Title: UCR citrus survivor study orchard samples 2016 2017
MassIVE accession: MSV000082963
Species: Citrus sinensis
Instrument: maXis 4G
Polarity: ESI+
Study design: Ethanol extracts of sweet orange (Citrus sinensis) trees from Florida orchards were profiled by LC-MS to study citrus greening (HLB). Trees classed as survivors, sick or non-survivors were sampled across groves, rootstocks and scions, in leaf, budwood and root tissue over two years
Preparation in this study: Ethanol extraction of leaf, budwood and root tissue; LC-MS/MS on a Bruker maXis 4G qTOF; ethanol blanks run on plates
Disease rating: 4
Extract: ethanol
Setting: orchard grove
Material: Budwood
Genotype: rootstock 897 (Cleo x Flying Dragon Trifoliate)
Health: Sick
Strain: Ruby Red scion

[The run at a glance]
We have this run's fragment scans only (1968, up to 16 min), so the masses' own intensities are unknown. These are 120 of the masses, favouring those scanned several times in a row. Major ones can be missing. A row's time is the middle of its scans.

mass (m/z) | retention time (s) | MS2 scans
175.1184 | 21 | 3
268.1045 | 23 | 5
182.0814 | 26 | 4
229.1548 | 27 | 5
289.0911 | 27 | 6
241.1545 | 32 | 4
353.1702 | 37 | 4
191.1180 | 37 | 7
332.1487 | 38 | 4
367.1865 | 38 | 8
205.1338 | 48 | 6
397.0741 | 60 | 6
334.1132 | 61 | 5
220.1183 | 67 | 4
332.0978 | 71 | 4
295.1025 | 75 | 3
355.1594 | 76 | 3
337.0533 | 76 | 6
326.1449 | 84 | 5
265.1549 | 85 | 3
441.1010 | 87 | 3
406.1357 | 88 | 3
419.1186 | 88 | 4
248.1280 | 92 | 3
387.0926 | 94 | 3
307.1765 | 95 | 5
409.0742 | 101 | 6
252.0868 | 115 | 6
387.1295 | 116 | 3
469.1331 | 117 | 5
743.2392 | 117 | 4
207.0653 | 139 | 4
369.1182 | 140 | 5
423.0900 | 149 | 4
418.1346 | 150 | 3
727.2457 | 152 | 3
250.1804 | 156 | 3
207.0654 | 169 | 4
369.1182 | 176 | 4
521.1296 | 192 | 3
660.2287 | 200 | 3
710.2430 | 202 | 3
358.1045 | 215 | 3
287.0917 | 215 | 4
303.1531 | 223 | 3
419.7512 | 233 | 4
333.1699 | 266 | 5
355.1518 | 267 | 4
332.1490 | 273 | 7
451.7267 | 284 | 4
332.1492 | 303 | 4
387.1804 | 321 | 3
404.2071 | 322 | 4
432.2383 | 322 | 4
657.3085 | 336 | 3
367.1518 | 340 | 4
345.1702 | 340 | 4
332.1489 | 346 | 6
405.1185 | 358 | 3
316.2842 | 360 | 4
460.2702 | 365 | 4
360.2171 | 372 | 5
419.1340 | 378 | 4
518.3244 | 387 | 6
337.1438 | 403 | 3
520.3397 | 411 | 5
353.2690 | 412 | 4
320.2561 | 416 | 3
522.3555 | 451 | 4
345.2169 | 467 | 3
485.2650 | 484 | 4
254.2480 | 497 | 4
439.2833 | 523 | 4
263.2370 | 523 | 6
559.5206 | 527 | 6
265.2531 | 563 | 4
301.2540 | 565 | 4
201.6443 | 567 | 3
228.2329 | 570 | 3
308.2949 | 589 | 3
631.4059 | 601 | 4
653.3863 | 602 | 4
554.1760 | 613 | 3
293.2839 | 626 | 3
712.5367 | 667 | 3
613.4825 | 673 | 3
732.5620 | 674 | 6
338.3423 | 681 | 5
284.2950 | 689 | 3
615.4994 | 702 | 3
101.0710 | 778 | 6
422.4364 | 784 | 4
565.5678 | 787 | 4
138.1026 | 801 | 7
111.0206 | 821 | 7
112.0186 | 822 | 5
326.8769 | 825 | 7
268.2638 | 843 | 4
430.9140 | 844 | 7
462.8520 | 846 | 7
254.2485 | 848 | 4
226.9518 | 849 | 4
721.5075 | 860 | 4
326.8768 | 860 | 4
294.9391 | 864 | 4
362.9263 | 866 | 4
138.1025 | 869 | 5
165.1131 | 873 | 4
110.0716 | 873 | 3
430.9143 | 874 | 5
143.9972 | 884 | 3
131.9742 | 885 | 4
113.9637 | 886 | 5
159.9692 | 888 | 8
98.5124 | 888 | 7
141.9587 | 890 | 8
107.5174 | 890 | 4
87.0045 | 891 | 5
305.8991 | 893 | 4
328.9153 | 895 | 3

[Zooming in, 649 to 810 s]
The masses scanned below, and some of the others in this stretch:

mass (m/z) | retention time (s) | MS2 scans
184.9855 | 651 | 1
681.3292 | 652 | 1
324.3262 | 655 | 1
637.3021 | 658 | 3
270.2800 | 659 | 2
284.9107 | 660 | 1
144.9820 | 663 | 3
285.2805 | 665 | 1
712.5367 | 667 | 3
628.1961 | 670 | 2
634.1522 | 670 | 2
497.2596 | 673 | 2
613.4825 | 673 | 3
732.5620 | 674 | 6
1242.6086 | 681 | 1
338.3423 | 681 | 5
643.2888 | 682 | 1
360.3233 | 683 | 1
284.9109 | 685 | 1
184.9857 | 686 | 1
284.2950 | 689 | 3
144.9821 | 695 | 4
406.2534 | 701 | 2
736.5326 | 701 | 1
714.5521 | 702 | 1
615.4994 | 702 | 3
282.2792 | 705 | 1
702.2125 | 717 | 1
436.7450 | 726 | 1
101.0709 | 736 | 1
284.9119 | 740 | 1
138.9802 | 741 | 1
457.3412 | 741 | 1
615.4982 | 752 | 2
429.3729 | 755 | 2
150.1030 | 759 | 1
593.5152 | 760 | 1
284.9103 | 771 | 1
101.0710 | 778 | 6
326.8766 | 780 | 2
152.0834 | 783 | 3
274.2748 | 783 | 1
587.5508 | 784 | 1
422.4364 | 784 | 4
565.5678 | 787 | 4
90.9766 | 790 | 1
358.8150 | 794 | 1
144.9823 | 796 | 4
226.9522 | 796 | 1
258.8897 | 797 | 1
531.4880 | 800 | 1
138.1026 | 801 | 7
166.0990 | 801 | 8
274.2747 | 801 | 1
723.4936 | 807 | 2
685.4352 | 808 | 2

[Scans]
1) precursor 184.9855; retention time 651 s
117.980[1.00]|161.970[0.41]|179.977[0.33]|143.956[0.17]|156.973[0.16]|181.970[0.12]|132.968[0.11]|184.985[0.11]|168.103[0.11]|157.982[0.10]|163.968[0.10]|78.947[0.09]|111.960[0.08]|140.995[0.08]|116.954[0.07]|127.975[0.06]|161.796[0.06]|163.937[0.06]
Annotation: Reads as inorganic or metal-containing ion. (p = 0.80)

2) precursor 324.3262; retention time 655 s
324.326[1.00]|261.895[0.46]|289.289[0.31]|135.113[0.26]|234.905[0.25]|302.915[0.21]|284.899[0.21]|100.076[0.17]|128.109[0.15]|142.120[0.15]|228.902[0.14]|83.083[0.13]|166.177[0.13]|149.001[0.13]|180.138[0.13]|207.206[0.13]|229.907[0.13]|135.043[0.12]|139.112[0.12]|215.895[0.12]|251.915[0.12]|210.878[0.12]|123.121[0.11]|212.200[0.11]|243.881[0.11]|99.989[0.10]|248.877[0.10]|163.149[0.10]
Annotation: Neutral losses: H2O + NH3 to 289.289. Fragments with one fitting formula: 139.112 C9H15O+, 100.076 C5H10NO+. Formula: undetermined. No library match.

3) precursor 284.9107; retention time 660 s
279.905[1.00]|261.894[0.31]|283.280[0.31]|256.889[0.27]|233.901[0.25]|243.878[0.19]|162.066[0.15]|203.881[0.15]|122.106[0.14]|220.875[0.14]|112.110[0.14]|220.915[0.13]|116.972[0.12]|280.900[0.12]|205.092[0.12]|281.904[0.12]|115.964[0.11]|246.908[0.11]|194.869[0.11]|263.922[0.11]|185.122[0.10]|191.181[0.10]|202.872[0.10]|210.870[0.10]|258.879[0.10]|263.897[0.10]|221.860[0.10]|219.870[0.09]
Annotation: Reads as inorganic or metal-containing ion. (p = 0.65)

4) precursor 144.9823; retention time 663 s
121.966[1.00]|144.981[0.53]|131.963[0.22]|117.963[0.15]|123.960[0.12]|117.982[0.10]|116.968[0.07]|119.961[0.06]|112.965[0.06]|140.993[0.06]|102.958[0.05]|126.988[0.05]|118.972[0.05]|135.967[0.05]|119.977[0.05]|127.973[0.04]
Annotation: Reads as inorganic or metal-containing ion. (p = 0.80)

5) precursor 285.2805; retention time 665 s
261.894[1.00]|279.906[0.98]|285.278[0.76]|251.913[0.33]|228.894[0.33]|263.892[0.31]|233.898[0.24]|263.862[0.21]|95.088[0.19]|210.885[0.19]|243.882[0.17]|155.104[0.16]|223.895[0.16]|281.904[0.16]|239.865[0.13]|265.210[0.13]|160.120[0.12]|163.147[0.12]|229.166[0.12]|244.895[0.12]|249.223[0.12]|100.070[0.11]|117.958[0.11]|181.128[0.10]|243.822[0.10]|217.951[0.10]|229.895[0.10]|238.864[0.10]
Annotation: Best ion formula, uncertain: C18H37O2+. A better scan would help confirm this. Some main peaks are unassigned, so the spectrum may be mixed.

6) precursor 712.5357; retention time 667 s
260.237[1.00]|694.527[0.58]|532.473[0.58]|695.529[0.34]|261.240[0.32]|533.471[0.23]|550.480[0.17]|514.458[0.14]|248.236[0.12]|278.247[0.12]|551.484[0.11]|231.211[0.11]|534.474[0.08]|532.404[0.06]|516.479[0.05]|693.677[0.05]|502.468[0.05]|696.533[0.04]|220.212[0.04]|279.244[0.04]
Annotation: A weak lead: HexCer 34:3;O3, C40H73NO9, [M+H]+. (p = 0.67).
Fragment ions: m/z 231.211 C17H27+ | m/z 260.237 C18H30N+ | m/z 278.247 C18H32NO+ | m/z 516.479 C34H62NO2+ (C6H12O7 lost) | m/z 532.473 C34H62NO3+ (C6H12O6 lost) | m/z 533.471 C38H61O+ | m/z 551.484 C38H63O2+ | m/z 694.527 C40H72NO8+ (H2O lost)

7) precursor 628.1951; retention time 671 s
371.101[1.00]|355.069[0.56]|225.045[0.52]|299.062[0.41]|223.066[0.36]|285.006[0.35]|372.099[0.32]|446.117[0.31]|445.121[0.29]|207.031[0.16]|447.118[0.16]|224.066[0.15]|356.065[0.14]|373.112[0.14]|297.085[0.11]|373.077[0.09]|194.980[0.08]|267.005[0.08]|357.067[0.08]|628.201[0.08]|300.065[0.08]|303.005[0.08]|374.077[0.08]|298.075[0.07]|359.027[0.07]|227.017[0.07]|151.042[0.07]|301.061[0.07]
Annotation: Reads as siloxane background ion. (p = 0.95)

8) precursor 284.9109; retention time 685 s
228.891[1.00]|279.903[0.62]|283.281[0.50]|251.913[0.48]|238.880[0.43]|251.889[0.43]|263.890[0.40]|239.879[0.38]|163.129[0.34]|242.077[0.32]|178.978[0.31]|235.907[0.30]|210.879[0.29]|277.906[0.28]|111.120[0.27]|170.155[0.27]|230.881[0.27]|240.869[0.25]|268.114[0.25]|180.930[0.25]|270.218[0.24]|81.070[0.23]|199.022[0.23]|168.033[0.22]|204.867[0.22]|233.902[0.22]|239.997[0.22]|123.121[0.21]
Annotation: Fragments with one fitting formula: 81.070 C6H9+. Formula: undetermined. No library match.

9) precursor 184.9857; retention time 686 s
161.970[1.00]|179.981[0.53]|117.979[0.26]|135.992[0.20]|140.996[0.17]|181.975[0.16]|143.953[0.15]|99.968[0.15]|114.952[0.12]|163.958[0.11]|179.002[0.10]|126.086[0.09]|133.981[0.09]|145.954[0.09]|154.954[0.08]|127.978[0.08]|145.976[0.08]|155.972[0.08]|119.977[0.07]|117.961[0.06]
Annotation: Reads as inorganic or metal-containing ion. A better scan would help confirm this. (p = 0.78)

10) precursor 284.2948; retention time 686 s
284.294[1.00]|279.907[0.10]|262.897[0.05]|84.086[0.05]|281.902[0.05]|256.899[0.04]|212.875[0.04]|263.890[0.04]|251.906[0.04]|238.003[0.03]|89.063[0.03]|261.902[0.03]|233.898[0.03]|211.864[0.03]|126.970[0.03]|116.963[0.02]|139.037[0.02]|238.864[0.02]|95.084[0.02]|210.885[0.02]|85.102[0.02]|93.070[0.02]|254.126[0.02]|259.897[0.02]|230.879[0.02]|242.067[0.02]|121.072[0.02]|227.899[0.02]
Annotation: Best ion formula, uncertain: C18H38NO+.

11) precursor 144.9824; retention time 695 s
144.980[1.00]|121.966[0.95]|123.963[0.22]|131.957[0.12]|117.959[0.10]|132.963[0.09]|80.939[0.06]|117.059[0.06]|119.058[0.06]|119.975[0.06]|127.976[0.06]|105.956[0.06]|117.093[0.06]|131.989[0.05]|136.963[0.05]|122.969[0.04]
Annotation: Best ion formula, uncertain: C2H7ClO3P+. A better scan would help confirm this. Some main peaks are unassigned, so the spectrum may be mixed.

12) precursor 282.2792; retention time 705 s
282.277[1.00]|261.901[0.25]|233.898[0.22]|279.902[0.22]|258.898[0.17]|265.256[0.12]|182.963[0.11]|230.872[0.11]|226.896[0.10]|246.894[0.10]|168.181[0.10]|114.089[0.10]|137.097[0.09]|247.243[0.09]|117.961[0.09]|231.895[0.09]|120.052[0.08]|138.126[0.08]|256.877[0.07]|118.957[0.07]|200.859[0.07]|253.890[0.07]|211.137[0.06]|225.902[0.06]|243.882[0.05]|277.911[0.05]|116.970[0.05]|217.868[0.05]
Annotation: Neutral losses: H2O + NH3 to 247.243. Formula: undetermined. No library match.

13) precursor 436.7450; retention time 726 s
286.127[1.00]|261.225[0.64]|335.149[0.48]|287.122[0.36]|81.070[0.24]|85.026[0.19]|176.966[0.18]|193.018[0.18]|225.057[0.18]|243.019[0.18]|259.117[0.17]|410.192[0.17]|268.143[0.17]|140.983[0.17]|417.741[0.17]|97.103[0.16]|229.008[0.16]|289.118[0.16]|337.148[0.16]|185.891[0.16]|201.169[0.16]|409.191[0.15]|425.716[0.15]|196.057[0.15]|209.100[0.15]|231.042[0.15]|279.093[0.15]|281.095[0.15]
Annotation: Fragments with one fitting formula: 81.070 C6H9+. Formula: undetermined. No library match.

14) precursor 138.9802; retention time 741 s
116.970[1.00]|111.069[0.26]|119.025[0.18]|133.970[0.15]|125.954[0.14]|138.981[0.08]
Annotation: Reads as inorganic or metal-containing ion. (p = 0.65)

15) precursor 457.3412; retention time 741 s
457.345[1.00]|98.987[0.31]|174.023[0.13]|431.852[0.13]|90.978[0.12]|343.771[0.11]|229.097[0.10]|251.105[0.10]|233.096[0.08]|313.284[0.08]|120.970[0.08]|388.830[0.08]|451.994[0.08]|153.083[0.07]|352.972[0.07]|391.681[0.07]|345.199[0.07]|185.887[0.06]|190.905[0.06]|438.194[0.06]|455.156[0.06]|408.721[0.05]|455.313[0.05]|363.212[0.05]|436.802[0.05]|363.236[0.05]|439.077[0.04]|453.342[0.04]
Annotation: Best ion formula, uncertain: C24H51NaO4P+. A better scan would help confirm this.

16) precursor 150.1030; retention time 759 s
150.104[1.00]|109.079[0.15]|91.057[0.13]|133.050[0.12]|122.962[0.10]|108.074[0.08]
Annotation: Best ion formula, uncertain: C8H12N3+.

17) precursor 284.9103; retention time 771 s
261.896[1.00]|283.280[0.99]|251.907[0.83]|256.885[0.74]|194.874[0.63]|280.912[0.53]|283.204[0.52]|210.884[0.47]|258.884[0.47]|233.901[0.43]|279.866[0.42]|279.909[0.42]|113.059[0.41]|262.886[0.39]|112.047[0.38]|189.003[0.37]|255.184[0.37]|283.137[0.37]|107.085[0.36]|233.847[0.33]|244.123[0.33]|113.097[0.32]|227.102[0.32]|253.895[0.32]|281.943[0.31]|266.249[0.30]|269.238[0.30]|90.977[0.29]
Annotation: Reads as inorganic or metal-containing ion. (p = 0.65)

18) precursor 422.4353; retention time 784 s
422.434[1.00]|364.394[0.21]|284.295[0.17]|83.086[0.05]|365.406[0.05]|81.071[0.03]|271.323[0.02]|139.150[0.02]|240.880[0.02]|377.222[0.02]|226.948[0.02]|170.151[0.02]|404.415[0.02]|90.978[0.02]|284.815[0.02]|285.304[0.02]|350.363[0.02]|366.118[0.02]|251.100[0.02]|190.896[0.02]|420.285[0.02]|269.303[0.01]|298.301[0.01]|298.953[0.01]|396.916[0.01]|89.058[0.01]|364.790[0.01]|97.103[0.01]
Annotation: Best ion formula, uncertain: C28H56NO+. (p = 0.81).
Fragment ions: m/z 83.086 C6H11+ | m/z 284.295 C18H38NO+ (C10H18 lost) | m/z 364.394 C25H50N+ (C3H6O lost) | m/z 422.434 C28H56NO+ (precursor)

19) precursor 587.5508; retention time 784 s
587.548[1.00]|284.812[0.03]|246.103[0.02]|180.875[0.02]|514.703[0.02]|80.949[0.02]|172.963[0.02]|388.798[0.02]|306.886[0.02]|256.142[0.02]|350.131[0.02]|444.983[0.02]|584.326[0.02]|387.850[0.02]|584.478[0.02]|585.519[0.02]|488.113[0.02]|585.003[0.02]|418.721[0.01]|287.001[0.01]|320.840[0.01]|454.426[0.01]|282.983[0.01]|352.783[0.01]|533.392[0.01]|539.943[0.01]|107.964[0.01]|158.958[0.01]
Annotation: Composition C36H72N2NaO2+; not identified further. Another ion of the same compound would help confirm this.

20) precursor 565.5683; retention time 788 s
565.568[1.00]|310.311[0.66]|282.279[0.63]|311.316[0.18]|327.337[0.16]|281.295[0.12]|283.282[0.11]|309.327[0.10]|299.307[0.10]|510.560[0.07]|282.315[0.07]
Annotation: [M+H]+ of C36H72N2O2; probably N-[2-(hexadecanoylamino)ethyl]octadecanamide, CCCCCCCCCCCCCCCCCC(=O)NCCNC(=O)CCCCCCCCCCCCCCC or a near isomer. (p = 0.72).
Fragment ions: m/z 281.295 C18H37N2+ | m/z 282.279 C18H36NO+ | m/z 282.315 C19H40N+ | m/z 299.307 C18H39N2O+ | m/z 309.327 C20H41N2+ | m/z 310.311 C20H40NO+ | m/z 327.337 C20H43N2O+ | m/z 510.560 C34H72NO+ (C2HNO lost) | m/z 565.568 C36H73N2O2+ (precursor)

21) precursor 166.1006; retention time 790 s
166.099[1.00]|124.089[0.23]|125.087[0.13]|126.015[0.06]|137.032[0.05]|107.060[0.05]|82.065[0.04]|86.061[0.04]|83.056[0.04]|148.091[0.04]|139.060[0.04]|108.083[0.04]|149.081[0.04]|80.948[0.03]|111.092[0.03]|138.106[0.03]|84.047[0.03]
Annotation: Neutral losses: H2O to 148.091, CO to 138.106. Formula: undetermined. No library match.

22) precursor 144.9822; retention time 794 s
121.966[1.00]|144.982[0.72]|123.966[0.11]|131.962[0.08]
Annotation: Reads as inorganic or metal-containing ion. (p = 0.80)

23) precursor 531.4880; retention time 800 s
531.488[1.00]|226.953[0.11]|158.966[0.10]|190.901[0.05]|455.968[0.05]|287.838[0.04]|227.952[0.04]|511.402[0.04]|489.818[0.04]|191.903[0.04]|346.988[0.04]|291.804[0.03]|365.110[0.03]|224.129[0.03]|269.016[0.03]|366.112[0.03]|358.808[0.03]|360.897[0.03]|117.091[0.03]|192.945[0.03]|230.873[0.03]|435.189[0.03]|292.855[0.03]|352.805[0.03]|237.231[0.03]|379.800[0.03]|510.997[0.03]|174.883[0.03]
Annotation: Best ion formula, uncertain: C32H64N2NaO2+. Another ion of the same compound would help confirm this.

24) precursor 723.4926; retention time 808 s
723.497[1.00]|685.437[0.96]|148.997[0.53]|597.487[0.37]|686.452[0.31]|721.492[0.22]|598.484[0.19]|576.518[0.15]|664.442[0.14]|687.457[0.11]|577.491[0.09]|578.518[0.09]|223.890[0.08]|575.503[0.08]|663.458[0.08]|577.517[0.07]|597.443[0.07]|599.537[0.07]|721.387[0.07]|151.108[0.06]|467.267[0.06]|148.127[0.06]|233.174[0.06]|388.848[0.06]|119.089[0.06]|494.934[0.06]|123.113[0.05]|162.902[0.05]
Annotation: Best ion formula, uncertain: C39H73NaO8P+.

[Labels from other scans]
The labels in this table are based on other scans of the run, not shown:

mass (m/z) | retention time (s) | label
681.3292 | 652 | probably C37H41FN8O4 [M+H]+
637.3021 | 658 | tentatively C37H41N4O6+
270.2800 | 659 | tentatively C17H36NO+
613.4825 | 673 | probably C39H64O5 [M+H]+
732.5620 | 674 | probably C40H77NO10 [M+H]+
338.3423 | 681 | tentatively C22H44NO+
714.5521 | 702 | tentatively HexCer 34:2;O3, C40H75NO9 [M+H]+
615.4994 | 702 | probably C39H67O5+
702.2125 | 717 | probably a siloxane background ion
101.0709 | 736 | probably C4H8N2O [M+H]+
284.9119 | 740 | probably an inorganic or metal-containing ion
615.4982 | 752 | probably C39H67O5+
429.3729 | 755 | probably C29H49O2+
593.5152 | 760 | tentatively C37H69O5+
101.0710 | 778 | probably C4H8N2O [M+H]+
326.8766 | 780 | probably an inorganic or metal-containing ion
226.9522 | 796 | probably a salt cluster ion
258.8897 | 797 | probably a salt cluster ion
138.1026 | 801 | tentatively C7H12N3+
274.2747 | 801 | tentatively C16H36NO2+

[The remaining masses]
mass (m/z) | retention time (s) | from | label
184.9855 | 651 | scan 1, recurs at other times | probably an inorganic or metal-containing ion (perhaps background, or a peak's tail)
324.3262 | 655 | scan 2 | unknown
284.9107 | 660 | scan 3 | probably an inorganic or metal-containing ion
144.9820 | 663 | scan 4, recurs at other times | probably an inorganic or metal-containing ion (perhaps background, or a peak's tail)
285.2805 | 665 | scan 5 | tentatively C18H37O2+ (the spectrum may be mixed)
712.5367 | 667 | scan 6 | tentatively HexCer 34:3;O3, C40H73NO9 [M+H]+
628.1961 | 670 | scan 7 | probably a siloxane background ion
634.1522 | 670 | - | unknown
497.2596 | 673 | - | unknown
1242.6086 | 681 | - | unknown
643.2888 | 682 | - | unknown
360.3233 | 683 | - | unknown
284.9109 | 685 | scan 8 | unknown
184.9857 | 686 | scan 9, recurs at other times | probably an inorganic or metal-containing ion (perhaps background, or a peak's tail)
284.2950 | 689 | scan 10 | tentatively C18H38NO+
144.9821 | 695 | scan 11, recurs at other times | tentatively C2H7ClO3P+ (the spectrum may be mixed) (perhaps background, or a peak's tail)
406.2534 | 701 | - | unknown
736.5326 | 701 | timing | probably [M+Na]+ of the molecule that gives 714.5521 (tentatively HexCer 34:2;O3)
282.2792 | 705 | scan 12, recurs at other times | unknown (perhaps background, or a peak's tail)
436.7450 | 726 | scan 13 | unknown
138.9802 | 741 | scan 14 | probably an inorganic or metal-containing ion
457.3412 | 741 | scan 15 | tentatively C24H51NaO4P+
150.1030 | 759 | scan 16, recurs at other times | tentatively C8H12N3+ (perhaps background, or a peak's tail)
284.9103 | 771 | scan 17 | probably an inorganic or metal-containing ion
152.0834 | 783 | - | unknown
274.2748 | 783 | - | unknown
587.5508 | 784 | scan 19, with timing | probably [M+Na]+ of the molecule that gives 565.5678 (likely N-[2-(hexadecanoylamino)ethyl]octadecanamide or an isomer), usually a lab contaminant
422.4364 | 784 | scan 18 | tentatively C28H56NO+
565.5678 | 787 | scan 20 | likely N-[2-(hexadecanoylamino)ethyl]octadecanamide or an isomer, C36H72N2O2 [M+H]+, usually a lab contaminant
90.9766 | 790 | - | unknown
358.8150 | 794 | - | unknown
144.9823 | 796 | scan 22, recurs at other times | probably an inorganic or metal-containing ion (perhaps background, or a peak's tail)
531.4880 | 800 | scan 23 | tentatively C32H64N2NaO2+
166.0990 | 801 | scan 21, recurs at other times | unknown (perhaps background, or a peak's tail)
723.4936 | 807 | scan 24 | tentatively C39H73NaO8P+
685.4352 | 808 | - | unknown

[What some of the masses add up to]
- At 702 s, 2 masses probably come from one molecule, tentatively HexCer 34:2;O3 (C40H75NO9): 714.5521 [M+H]+ and 736.5326 [M+Na]+.
- At 787 s, 2 masses probably come from one molecule, likely N-[2-(hexadecanoylamino)ethyl]octadecanamide or an isomer (C36H72N2O2), usually a lab contaminant: 565.5678 [M+H]+ and 587.5508 [M+Na]+.